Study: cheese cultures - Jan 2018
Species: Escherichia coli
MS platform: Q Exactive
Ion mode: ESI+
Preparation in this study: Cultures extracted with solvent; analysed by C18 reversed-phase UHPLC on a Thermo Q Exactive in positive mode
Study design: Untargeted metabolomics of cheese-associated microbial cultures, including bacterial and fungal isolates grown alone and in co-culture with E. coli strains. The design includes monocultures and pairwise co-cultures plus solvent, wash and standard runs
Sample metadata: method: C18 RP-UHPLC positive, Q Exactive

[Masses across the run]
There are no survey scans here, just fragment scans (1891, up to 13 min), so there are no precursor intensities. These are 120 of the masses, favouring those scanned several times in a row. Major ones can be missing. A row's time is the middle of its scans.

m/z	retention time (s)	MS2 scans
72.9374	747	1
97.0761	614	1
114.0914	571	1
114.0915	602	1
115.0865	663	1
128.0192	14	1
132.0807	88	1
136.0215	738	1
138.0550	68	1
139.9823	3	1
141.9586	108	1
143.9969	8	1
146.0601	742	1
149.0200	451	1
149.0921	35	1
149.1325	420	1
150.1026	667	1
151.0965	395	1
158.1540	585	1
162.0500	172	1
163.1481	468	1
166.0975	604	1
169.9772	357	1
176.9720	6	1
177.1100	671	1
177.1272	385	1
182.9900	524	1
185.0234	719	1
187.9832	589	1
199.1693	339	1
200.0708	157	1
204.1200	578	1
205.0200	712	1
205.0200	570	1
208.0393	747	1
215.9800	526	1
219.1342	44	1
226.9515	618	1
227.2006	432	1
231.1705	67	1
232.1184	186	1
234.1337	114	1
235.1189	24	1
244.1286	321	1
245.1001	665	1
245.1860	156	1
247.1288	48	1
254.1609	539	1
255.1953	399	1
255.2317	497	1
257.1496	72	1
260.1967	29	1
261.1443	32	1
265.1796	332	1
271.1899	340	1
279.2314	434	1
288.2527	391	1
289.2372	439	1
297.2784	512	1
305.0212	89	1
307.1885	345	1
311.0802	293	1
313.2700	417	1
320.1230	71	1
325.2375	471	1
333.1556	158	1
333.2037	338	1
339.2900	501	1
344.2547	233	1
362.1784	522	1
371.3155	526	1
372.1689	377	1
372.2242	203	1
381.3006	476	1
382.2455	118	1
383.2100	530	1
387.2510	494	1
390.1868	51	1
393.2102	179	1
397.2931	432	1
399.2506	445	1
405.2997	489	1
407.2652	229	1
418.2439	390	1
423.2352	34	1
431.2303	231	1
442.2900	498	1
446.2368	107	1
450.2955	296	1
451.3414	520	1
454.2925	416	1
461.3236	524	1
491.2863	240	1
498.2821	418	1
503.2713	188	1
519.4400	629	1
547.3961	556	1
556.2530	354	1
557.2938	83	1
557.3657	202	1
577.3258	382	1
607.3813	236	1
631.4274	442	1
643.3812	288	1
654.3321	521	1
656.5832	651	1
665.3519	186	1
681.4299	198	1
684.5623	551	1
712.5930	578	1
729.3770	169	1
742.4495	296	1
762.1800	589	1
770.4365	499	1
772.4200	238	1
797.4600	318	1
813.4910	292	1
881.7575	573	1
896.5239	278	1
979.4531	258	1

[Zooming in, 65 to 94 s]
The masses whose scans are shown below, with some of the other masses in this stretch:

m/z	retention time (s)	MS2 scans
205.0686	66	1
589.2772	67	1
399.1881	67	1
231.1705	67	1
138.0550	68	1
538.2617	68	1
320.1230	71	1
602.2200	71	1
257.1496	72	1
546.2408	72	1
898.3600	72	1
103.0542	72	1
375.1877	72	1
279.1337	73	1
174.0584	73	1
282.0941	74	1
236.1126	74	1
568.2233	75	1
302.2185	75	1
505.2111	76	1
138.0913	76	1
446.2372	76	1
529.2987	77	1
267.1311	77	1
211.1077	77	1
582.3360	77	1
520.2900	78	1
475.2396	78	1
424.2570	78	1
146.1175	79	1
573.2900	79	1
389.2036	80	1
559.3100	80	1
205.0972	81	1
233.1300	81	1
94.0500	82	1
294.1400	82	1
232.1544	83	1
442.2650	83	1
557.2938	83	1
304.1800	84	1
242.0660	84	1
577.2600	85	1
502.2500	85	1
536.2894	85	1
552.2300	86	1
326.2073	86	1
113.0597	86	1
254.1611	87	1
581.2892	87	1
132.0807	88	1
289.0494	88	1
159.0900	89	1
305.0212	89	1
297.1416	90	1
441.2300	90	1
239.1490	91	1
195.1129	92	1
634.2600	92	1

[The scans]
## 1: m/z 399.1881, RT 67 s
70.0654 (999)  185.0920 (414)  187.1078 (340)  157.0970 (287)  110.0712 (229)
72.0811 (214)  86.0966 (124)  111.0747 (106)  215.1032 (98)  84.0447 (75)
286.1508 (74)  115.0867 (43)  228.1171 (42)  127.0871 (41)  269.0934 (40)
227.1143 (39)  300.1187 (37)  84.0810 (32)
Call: Small ions: 157.0970 C7H13N2O2+, 110.0712 C5H8N3+, 86.0966 C5H12N+, 84.0447 C4H6NO+, 72.0811 C4H10N+, 70.0654 C4H8N+. Commonly read as 110.0712 (histidine immonium), 70.0654 (proline immonium), though other structures fit.

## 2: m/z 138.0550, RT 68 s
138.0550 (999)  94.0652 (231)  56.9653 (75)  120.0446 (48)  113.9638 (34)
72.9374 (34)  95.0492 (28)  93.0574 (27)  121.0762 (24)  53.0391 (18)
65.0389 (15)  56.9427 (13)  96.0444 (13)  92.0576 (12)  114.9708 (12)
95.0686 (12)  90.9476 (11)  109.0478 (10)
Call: The ion is C7H8NO2+.
Assigned peaks:
- 53.0391 C4H5+ (loss of C3H3NO2)
- 65.0389 C5H5+ (loss of C2H3NO2)
- 93.0574 C6H7N+•
- 94.0652 C6H8N+ (loss of CO2)
- 95.0492 C6H7O+ (loss of HNCO)
- 96.0444 C5H6NO+ (loss of C2H2O)
- 120.0446 C7H6NO+ (loss of H2O)
- 138.0550 C7H8NO2+ (precursor)

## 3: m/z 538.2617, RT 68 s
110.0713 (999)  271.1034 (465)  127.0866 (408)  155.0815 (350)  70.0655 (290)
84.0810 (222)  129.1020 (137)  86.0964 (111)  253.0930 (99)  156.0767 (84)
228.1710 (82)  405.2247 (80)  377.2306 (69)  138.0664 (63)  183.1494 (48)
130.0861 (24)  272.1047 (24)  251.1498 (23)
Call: Likely formula C23H35N7O8 ([M+H]+, ion C23H36N7O8+). Class: Polypeptides.
Assigned peaks:
- 70.0655 C4H8N+
- 84.0810 C5H10N+
- 86.0964 C5H12N+
- 110.0713 C5H8N3+
- 127.0866 C6H11N2O+
- 129.1020 C6H13N2O+
- 138.0664 C6H8N3O+
- 155.0815 C7H11N2O2+
- 156.0767 C6H10N3O2+
- 183.1494 C10H19N2O+
- 228.1710 C11H22N3O2+
- 253.0930 C10H13N4O4+
- 271.1034 C10H15N4O5+
Possible structures for C23H35N7O8 [M+H]+ (probability):
- CC(C)CC(NC(=O)C1CCCN1C(=O)CN)C(=O)NC(Cc1cnc[nH]1)C(=O)NC(CC(=O)O)C(=O)O (in silico), p=0.17
- something else, p=0.83

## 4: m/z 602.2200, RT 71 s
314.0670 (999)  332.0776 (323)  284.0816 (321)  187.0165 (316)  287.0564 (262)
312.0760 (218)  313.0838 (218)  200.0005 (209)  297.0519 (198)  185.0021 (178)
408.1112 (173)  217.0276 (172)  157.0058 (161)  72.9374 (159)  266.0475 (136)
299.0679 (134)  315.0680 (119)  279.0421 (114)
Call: Unknown.

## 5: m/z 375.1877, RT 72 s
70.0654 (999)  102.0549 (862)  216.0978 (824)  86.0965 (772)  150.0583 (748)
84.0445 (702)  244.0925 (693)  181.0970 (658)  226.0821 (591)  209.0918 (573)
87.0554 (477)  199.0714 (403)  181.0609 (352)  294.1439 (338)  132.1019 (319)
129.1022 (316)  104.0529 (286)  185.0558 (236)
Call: Tentatively Asn-Glu-Ile, CCC(C)C(NC(=O)C(CCC(=O)O)NC(=O)C(N)CC(N)=O)C(=O)O or a related isomer (C15H26N4O7, [M+H]+).
Assigned peaks:
- 70.0654 C4H8N+
- 84.0445 C4H6NO+
- 86.0965 C5H12N+
- 87.0554 C3H7N2O+
- 102.0549 C4H8NO2+
- 129.1022 C6H13N2O+
- 132.1019 C6H14NO2+
- 181.0609 C8H9N2O3+ (loss of C7H18N2O4)
- 181.0970 C9H13N2O2+ (loss of C6H14N2O5)
- 185.0558 C7H9N2O4+ (loss of C8H18N2O3)
- 199.0714 C8H11N2O4+ (loss of C7H16N2O3)
- 209.0918 C10H13N2O3+ (loss of C5H14N2O4)
- 216.0978 C8H14N3O4+ (loss of C7H13NO3)
- 226.0821 C9H12N3O4+ (loss of C6H15NO3)
- 244.0925 C9H14N3O5+ (loss of C6H13NO2)
- 294.1439 C14H20N3O4+
Possible structures for C15H26N4O7 [M+H]+ (probability):
- Asn-Glu-Ile, CCC(C)C(NC(=O)C(CCC(=O)O)NC(=O)C(N)CC(N)=O)C(=O)O, p=0.34
- Asn-Glu-Leu, CC(C)CC(NC(=O)C(CCC(=O)O)NC(=O)C(N)CC(N)=O)C(=O)O, p=0.03
- something else, p=0.63

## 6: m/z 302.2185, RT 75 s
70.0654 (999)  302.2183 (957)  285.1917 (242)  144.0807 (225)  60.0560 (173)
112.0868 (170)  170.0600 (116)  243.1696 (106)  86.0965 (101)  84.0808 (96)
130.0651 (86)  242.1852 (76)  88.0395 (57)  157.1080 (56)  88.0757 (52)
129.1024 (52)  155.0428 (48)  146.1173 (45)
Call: Likely formula C13H27N5O3 ([M+H]+, ion C13H28N5O3+). Class: Carboxylic acids and derivatives.
Assigned peaks:
- 70.0654 C4H8N+
- 84.0808 C5H10N+
- 86.0965 C5H12N+
- 88.0395 C3H6NO2+
- 88.0757 C4H10NO+
- 112.0868 C5H10N3+ (loss of C8H18N2O3)
- 129.1024 C6H13N2O+ (loss of C7H15N3O2)
- 130.0651 C9H8N+
- 144.0807 C10H10N+
- 146.1173 C7H16NO2+ (loss of C6H12N4O)
- 157.1080 C6H13N4O+ (loss of C7H15NO2)
- 242.1852 C12H24N3O2+ (loss of CH4N2O)
- 243.1696 C12H23N2O3+ (loss of CH5N3)
- 285.1917 C13H25N4O3+ (loss of NH3)
- 302.2183 C13H28N5O3+ (precursor)

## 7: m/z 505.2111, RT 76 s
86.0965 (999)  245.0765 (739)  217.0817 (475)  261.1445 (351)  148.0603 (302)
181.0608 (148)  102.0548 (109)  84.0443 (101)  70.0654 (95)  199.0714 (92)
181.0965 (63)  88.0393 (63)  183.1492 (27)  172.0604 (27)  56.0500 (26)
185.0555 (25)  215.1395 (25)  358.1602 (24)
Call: The ion is C20H33N4O11+. Class: Polypeptides.
Assigned peaks:
- 70.0654 C4H8N+
- 84.0443 C4H6NO+
- 86.0965 C5H12N+
- 88.0393 C3H6NO2+
- 102.0548 C4H8NO2+
- 148.0603 C5H10NO4+
- 181.0608 C8H9N2O3+
- 181.0965 C9H13N2O2+
- 199.0714 C8H11N2O4+
- 217.0817 C8H13N2O5+
- 245.0765 C9H13N2O6+
- 261.1445 C11H21N2O5+

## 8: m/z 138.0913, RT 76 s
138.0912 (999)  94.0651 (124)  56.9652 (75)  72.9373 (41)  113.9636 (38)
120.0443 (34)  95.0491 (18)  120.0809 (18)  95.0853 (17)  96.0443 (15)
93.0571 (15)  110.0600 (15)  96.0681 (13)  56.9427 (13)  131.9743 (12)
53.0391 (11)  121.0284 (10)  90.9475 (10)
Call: The ion is C8H12NO+.
Assigned peaks:
- 53.0391 C4H5+ (loss of C4H7NO)
- 93.0571 C6H7N+•
- 94.0651 C6H8N+ (loss of C2H4O)
- 95.0491 C6H7O+ (loss of C2H5N)
- 95.0853 C7H11+ (loss of HNCO)
- 96.0443 C5H6NO+ (loss of C3H6)
- 110.0600 C6H8NO+ (loss of C2H4)
- 120.0809 C8H10N+ (loss of H2O)
- 138.0912 C8H12NO+ (precursor)

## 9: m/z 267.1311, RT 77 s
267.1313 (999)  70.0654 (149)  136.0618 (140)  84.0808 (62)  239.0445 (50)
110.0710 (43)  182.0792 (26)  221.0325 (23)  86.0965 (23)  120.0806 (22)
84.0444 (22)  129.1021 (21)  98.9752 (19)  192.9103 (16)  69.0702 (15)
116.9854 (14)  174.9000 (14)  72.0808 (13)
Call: Likely formula C11H20N2O4 ([M+Na]+, ion C11H20N2NaO4+). Class: Carboxylic acids and derivatives. This ion alone may not settle the call.
Assigned peaks:
- 69.0702 C5H9+ (loss of C6H11N2NaO4)
- 70.0654 C4H8N+ (loss of C7H12NNaO4)
- 72.0808 C4H10N+ (loss of C7H10NNaO4)
- 84.0444 C4H6NO+ (loss of C7H14NNaO3)
- 84.0808 C5H10N+ (loss of C6H10NNaO4)
- 86.0965 C5H12N+ (loss of C6H8NNaO4)
- 120.0806 C8H10N+
- 129.1021 C6H13N2O+ (loss of C5H7NaO3)
- 182.0792 C7H13NNaO3+ (loss of C4H7NO)
- 267.1313 C11H20N2NaO4+ (precursor)

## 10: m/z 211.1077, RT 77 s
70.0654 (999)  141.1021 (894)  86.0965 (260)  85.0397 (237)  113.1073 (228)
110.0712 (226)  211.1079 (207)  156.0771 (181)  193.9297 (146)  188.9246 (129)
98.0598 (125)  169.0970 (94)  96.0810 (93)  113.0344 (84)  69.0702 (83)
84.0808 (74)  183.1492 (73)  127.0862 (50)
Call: The ion is C10H15N2O3+. Class: Carboxylic acids and derivatives.
Assigned peaks:
- 69.0702 C5H9+ (loss of C5H6N2O3)
- 70.0654 C4H8N+ (loss of C6H7NO3)
- 84.0808 C5H10N+ (loss of C5H5NO3)
- 85.0397 C3H5N2O+ (loss of C7H10O2)
- 86.0965 C5H12N+ (loss of C5H3NO3)
- 96.0810 C6H10N+ (loss of C4H5NO3)
- 98.0598 C5H8NO+ (loss of C5H7NO2)
- 113.0344 C4H5N2O2+ (loss of C6H10O)
- 113.1073 C6H13N2+ (loss of C4H2O3)
- 127.0862 C6H11N2O+ (loss of C4H4O2)
- 141.1021 C7H13N2O+ (loss of C3H2O2)
- 169.0970 C8H13N2O2+ (loss of C2H2O)
- 211.1079 C10H15N2O3+ (precursor)

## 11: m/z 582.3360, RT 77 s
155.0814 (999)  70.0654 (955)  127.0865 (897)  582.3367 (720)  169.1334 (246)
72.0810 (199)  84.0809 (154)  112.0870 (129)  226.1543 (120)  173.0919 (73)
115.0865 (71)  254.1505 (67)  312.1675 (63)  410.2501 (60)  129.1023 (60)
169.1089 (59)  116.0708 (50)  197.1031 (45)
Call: Likely formula C25H43N9O7 ([M+H]+, ion C25H44N9O7+). Class: Polypeptides.
Assigned peaks:
- 70.0654 C4H8N+
- 72.0810 C4H10N+
- 84.0809 C5H10N+
- 112.0870 C5H10N3+
- 115.0865 C5H11N2O+
- 116.0708 C5H10NO2+
- 127.0865 C6H11N2O+
- 129.1023 C6H13N2O+
- 155.0814 C7H11N2O2+
- 169.1089 C7H13N4O+
- 169.1334 C9H17N2O+
- 173.0919 C7H13N2O3+
- 197.1031 C8H13N4O2+
- 226.1543 C11H20N3O2+
- 254.1505 C12H20N3O3+
- 410.2501 C18H32N7O4+ (loss of C7H12N2O3)
- 582.3367 C25H44N9O7+ (precursor)

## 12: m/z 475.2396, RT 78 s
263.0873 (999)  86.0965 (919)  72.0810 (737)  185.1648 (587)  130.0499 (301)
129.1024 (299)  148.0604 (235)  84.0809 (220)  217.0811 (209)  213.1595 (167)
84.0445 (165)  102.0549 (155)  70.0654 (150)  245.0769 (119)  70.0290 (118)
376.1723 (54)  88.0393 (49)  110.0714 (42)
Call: Likely formula C20H34N4O9 ([M+H]+, ion C20H35N4O9+). Class: Polypeptides.
Assigned peaks:
- 70.0290 C3H4NO+
- 70.0654 C4H8N+
- 72.0810 C4H10N+
- 84.0445 C4H6NO+
- 84.0809 C5H10N+
- 86.0965 C5H12N+
- 88.0393 C3H6NO2+
- 102.0549 C4H8NO2+
- 110.0714 C5H8N3+
- 129.1024 C6H13N2O+
- 130.0499 C5H8NO3+
- 148.0604 C5H10NO4+
- 185.1648 C10H21N2O+
- 213.1595 C11H21N2O2+
- 217.0811 C8H13N2O5+
- 245.0769 C9H13N2O6+
- 263.0873 C9H15N2O7+
- 376.1723 C15H26N3O8+ (loss of C5H9NO)

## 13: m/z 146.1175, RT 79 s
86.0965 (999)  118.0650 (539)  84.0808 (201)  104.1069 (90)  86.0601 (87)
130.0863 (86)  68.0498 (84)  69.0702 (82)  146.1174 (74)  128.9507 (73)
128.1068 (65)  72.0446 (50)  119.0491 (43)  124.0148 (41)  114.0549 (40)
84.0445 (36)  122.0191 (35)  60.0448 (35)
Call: The ion is C7H16NO2+. Class: Carboxylic acids and derivatives.
Assigned peaks:
- 68.0498 C4H6N+
- 69.0702 C5H9+ (loss of C2H7NO2)
- 72.0446 C3H6NO+ (loss of C4H10O)
- 84.0808 C5H10N+ (loss of C2H6O2)
- 86.0601 C4H8NO+ (loss of C3H8O)
- 86.0965 C5H12N+ (loss of C2H4O2)
- 104.1069 C5H14NO+ (loss of C2H2O)
- 128.1068 C7H14NO+ (loss of H2O)
- 130.0863 C6H12NO2+ (loss of CH4)
- 146.1174 C7H16NO2+ (precursor)

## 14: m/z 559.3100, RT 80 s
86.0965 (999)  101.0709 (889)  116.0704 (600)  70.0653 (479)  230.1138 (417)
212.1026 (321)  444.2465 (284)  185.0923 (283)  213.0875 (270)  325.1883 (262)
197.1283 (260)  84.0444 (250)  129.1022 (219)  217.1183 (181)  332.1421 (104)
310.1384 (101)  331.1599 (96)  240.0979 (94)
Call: Likely formula C24H42N6O9 ([M+H]+, ion C24H43N6O9+). Class: Polypeptides.
Assigned peaks:
- 70.0653 C4H8N+
- 84.0444 C4H6NO+
- 86.0965 C5H12N+
- 101.0709 C4H9N2O+
- 116.0704 C5H10NO2+
- 129.1022 C6H13N2O+
- 185.0923 C8H13N2O3+
- 197.1283 C10H17N2O2+
- 212.1026 C9H14N3O3+
- 217.1183 C9H17N2O4+
- 230.1138 C9H16N3O4+
- 240.0979 C10H14N3O4+
- 331.1599 C13H23N4O6+
- 332.1421 C8H22N5O9+

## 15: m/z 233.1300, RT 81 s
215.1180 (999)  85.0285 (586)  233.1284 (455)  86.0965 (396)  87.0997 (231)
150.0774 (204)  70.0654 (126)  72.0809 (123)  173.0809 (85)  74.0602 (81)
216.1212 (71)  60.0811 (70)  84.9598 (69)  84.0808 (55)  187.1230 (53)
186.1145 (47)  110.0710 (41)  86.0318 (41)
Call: The ion is C13H17N2O2+.
Assigned peaks:
- 60.0811 C3H10N+ (loss of C10H7NO2)
- 70.0654 C4H8N+ (loss of C9H9NO2)
- 72.0809 C4H10N+ (loss of C9H7NO2)
- 74.0602 C3H8NO+ (loss of C10H9NO)
- 84.0808 C5H10N+ (loss of C8H7NO2)
- 85.0285 C4H5O2+ (loss of C9H12N2)
- 86.0965 C5H12N+ (loss of C8H5NO2)
- 187.1230 C12H15N2+ (loss of CH2O2)
- 215.1180 C13H15N2O+ (loss of H2O)
- 233.1284 C13H17N2O2+ (precursor)

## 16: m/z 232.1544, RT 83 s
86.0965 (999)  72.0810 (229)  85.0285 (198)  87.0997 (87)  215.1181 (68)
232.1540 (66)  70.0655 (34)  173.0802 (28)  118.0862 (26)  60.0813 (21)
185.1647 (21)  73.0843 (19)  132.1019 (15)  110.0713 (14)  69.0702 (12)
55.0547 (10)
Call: The ion is C11H22NO4+.
Assigned peaks:
- 72.0810 C4H10N+ (loss of C7H12O4)
- 85.0285 C4H5O2+ (loss of C7H17NO2)
- 86.0965 C5H12N+ (loss of C6H10O4)
- 232.1540 C11H22NO4+ (precursor)

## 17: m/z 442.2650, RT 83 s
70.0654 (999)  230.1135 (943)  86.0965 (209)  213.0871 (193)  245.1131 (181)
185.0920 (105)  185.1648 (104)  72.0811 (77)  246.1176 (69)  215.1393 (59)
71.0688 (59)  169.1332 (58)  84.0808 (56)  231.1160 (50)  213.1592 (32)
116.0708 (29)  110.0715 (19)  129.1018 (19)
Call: Likely formula C20H35N5O6 ([M+H]+, ion C20H36N5O6+).
Assigned peaks:
- 70.0654 C4H8N+
- 72.0811 C4H10N+
- 84.0808 C5H10N+
- 86.0965 C5H12N+
- 169.1332 C9H17N2O+
- 185.0920 C8H13N2O3+
- 185.1648 C10H21N2O+
- 213.0871 C9H13N2O4+
- 215.1393 C10H19N2O3+
- 230.1135 C9H16N3O4+
- 245.1131 C10H17N2O5+ (loss of C10H19N3O)
Possible structures for C20H35N5O6 [M+H]+ (probability):
- CC(C)CC(N)C(=O)NC(C(=O)N1CCCC1C(=O)NC(CC(N)=O)C(=O)O)C(C)C (in silico), p=0.07
- CCC(C)C(N)C(=O)NC(C(=O)N1CCCC1C(=O)NC(CC(N)=O)C(=O)O)C(C)C (in silico), p=0.04
- something else, p=0.89

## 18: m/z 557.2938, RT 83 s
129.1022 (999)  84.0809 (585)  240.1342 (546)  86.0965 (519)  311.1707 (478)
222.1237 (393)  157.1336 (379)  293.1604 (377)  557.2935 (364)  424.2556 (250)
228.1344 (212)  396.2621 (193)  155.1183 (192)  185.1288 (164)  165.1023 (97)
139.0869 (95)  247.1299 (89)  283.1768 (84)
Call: Likely formula C24H40N6O9 ([M+H]+, ion C24H41N6O9+). Class: Peptidomimetics.
Assigned peaks:
- 84.0809 C5H10N+
- 86.0965 C5H12N+
- 129.1022 C6H13N2O+
- 139.0869 C7H11N2O+
- 155.1183 C8H15N2O+
- 157.1336 C8H17N2O+
- 165.1023 C9H13N2O+
- 185.1288 C9H17N2O2+
- 222.1237 C11H16N3O2+
- 228.1344 C10H18N3O3+
- 240.1342 C11H18N3O3+
- 283.1768 C13H23N4O3+
- 557.2935 C24H41N6O9+ (precursor)

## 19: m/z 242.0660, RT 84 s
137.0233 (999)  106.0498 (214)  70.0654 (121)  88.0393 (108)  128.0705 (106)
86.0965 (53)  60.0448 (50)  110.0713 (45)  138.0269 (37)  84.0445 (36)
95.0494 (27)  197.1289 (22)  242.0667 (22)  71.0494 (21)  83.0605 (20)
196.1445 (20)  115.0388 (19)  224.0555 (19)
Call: Likely formula C10H11NO6 ([M+H]+, ion C10H12NO6+). Class: Carboxylic acids and derivatives.
Assigned peaks:
- 60.0448 C2H6NO+ (loss of C8H6O5)
- 70.0654 C4H8N+ (loss of C6H4O6)
- 88.0393 C3H6NO2+ (loss of C7H6O4)
- 106.0498 C3H8NO3+ (loss of C7H4O3)
- 128.0705 C6H10NO2+ (loss of C4H2O4)
- 137.0233 C7H5O3+ (loss of C3H7NO3)
- 242.0667 C10H12NO6+ (precursor)
Possible structures for C10H11NO6 [M+H]+ (probability):
- N-(2,3-Dihydroxybenzoyl)-serine, O=C(NC(CO)C(=O)O)c1cccc(O)c1O, p=0.52
- 2-[(2,4-dihydroxybenzoyl)amino]-3-hydroxypropanoic acid, O=C(NC(CO)C(=O)O)c1ccc(O)cc1O, p=0.14
- 2-[(2,6-dihydroxybenzoyl)amino]-3-hydroxypropanoic acid, O=C(NC(CO)C(=O)O)c1c(O)cccc1O, p=0.07
- something else, p=0.27

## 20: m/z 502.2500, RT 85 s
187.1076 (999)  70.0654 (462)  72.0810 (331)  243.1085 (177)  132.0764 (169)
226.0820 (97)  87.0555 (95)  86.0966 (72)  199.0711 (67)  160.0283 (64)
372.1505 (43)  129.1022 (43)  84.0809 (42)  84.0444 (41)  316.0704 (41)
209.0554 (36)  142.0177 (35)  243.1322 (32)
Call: Likely formula C21H35N5O9 ([M+H]+, ion C21H36N5O9+). Class: Polypeptides.
Assigned peaks:
- 70.0654 C4H8N+
- 72.0810 C4H10N+
- 84.0444 C4H6NO+
- 84.0809 C5H10N+
- 86.0966 C5H12N+
- 87.0555 C3H7N2O+
- 129.1022 C6H13N2O+
- 132.0764 C4H10N3O2+
- 187.1076 C8H15N2O3+
- 199.0711 C8H11N2O4+
- 226.0820 C9H12N3O4+
- 372.1505 C14H22N5O7+ (loss of C7H14O2)

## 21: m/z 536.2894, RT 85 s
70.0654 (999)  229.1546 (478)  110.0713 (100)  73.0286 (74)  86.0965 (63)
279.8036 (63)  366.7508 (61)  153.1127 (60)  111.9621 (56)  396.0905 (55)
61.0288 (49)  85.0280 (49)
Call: Small ions: 110.0713 C5H8N3+, 86.0965 C5H12N+, 73.0286 C3H5O2+, 70.0654 C4H8N+. Commonly read as 70.0654 (proline immonium), though other structures fit.

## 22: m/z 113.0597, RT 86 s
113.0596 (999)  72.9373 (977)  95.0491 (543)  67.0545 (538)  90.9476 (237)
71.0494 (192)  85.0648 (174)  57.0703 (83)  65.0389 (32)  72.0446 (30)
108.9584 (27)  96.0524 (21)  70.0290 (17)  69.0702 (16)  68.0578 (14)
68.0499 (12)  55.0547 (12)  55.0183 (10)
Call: Tentative composition C6H9O2+.
Assigned peaks:
- 57.0703 C4H9+ (loss of C2O2)
- 67.0545 C5H7+ (loss of CH2O2)
- 71.0494 C4H7O+ (loss of C2H2O)
- 85.0648 C5H9O+ (loss of CO)
- 95.0491 C6H7O+ (loss of H2O)
- 113.0596 C6H9O2+ (precursor)

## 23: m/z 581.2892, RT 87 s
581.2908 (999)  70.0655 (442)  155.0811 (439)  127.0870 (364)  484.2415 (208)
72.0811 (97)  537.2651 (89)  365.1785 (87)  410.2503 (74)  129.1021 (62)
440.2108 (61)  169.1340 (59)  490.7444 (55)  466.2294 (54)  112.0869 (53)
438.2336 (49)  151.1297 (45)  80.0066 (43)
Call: Likely formula C24H42N6O9 ([M+Na]+, ion C24H42N6NaO9+). This ion alone may not settle the call.
Assigned peaks:
- 70.0655 C4H8N+
- 72.0811 C4H10N+
- 112.0869 C5H10N3+
- 127.0870 C6H11N2O+
- 129.1021 C6H13N2O+
- 155.0811 C7H11N2O2+
- 169.1340 C9H17N2O+
- 440.2108 C17H31N5NaO7+ (loss of C7H11NO2)
- 466.2294 C21H32N5O7+
- 581.2908 C24H42N6NaO9+ (precursor)

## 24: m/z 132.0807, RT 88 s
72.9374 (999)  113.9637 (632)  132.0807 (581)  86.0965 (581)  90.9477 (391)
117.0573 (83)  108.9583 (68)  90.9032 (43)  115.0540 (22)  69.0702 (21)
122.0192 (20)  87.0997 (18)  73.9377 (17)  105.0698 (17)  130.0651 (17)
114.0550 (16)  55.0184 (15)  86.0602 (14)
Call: Tentative composition C9H10N+. Some main peaks are unassigned, so the spectrum may be mixed.

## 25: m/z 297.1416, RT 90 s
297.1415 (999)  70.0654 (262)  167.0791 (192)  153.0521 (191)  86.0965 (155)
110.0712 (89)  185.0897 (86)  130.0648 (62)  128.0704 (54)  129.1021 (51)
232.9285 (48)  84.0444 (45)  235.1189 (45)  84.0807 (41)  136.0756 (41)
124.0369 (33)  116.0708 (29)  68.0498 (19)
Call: Tentative composition C12H22N2NaO5+. This scan alone may not settle the call.
Assigned peaks:
- 68.0498 C4H6N+
- 70.0654 C4H8N+
- 84.0444 C4H6NO+
- 84.0807 C5H10N+
- 86.0965 C5H12N+
- 116.0708 C5H10NO2+ (loss of C7H12NNaO3)
- 124.0369 C4H7NNaO2+ (loss of C8H15NO3)
- 128.0704 C6H10NO2+ (loss of C6H12NNaO3)
- 129.1021 C6H13N2O+ (loss of C6H9NaO4)
- 130.0648 C9H8N+
- 136.0756 C8H10NO+
- 153.0521 C6H10NaO3+ (loss of C6H12N2O2)
- 167.0791 C6H12N2NaO2+ (loss of C6H10O3)
- 185.0897 C6H14N2NaO3+ (loss of C6H8O2)
- 297.1415 C12H22N2NaO5+ (precursor)
Possible structures for C12H22N2O5 [M+Na]+ (probability):
- COC(=O)C(N)CCCN(O)C(=O)C=C(C)CCO (in silico), p=0.10
- something else, p=0.90

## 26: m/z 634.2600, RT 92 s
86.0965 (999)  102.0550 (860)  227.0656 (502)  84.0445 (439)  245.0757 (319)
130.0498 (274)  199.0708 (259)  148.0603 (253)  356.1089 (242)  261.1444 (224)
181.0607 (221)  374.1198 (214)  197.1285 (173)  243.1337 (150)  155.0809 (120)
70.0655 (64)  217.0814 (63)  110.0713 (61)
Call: Likely formula C25H39N5O14 ([M+H]+, ion C25H40N5O14+). Class: Polypeptides.
Assigned peaks:
- 70.0655 C4H8N+
- 84.0445 C4H6NO+
- 86.0965 C5H12N+
- 102.0550 C4H8NO2+
- 110.0713 C5H8N3+
- 130.0498 C5H8NO3+
- 148.0603 C5H10NO4+
- 155.0809 C7H11N2O2+
- 181.0607 C8H9N2O3+
- 197.1285 C10H17N2O2+
- 199.0708 C8H11N2O4+
- 217.0814 C8H13N2O5+
- 227.0656 C9H11N2O5+
- 243.1337 C11H19N2O4+
- 261.1444 C11H21N2O5+
- 356.1089 C14H18N3O8+
- 374.1198 C14H20N3O9+
Possible structures for C25H39N5O14 [M+H]+ (probability):
- CC(C)CC(NC(=O)C(CCC(=O)O)NC(=O)C(CC(=O)O)NC(=O)C(N)CCC(=O)O)C(=O)NC(CCC(=O)O)C(=O)O (in silico), p=0.12
- CC(C)CC(NC(=O)C(CCC(=O)O)NC(=O)C(CCC(=O)O)NC(=O)C(CCC(=O)O)NC(=O)C(N)CC(=O)O)C(=O)O, p=0.04
- something else, p=0.84

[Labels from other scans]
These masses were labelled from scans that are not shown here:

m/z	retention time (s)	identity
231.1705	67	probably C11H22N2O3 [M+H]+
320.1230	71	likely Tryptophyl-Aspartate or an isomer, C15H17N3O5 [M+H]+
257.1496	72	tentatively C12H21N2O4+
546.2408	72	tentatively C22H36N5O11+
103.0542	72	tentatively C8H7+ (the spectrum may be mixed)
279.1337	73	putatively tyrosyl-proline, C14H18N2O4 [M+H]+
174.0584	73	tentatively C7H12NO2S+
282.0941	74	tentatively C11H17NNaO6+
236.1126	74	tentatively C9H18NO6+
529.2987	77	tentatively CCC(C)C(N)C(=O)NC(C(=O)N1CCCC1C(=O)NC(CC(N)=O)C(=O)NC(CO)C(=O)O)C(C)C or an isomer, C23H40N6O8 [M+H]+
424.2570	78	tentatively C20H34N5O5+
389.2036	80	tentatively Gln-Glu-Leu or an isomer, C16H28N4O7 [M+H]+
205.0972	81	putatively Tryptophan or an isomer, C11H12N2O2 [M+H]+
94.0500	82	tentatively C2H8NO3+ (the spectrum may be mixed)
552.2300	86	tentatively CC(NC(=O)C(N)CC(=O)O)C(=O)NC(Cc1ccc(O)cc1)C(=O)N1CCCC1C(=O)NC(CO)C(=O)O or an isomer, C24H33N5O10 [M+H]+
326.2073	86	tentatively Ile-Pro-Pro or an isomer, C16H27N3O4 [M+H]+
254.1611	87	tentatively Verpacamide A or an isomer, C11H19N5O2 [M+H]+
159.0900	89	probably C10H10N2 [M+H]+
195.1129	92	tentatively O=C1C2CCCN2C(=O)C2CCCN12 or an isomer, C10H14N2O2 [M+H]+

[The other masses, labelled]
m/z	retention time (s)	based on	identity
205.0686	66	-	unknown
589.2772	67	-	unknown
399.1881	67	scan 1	unknown
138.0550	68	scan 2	C7H8NO2+
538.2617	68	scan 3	probably C23H35N7O8 [M+H]+
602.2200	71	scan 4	unknown
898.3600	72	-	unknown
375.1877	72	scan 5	tentatively Asn-Glu-Ile or an isomer, C15H26N4O7 [M+H]+
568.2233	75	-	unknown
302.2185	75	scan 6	probably C13H27N5O3 [M+H]+
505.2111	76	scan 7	C20H33N4O11+
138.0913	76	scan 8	C8H12NO+
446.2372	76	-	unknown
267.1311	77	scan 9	probably C11H20N2O4 [M+Na]+
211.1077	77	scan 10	C10H15N2O3+
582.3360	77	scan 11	probably C25H43N9O7 [M+H]+
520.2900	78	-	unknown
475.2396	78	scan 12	probably C20H34N4O9 [M+H]+
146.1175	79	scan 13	C7H16NO2+
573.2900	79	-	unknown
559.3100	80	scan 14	probably C24H42N6O9 [M+H]+
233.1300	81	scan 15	C13H17N2O2+
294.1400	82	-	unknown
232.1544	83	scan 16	C11H22NO4+
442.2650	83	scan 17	probably C20H35N5O6 [M+H]+
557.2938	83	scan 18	probably C24H40N6O9 [M+H]+
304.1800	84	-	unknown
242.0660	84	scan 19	probably C10H11NO6 [M+H]+
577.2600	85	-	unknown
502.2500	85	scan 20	probably C21H35N5O9 [M+H]+
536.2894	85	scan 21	unknown
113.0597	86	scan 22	tentatively C6H9O2+
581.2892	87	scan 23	probably C24H42N6O9 [M+Na]+
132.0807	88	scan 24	tentatively C9H10N+ (the spectrum may be mixed)
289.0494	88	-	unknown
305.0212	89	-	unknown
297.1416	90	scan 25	tentatively C12H22N2NaO5+
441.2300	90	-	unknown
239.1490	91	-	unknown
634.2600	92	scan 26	probably C25H39N5O14 [M+H]+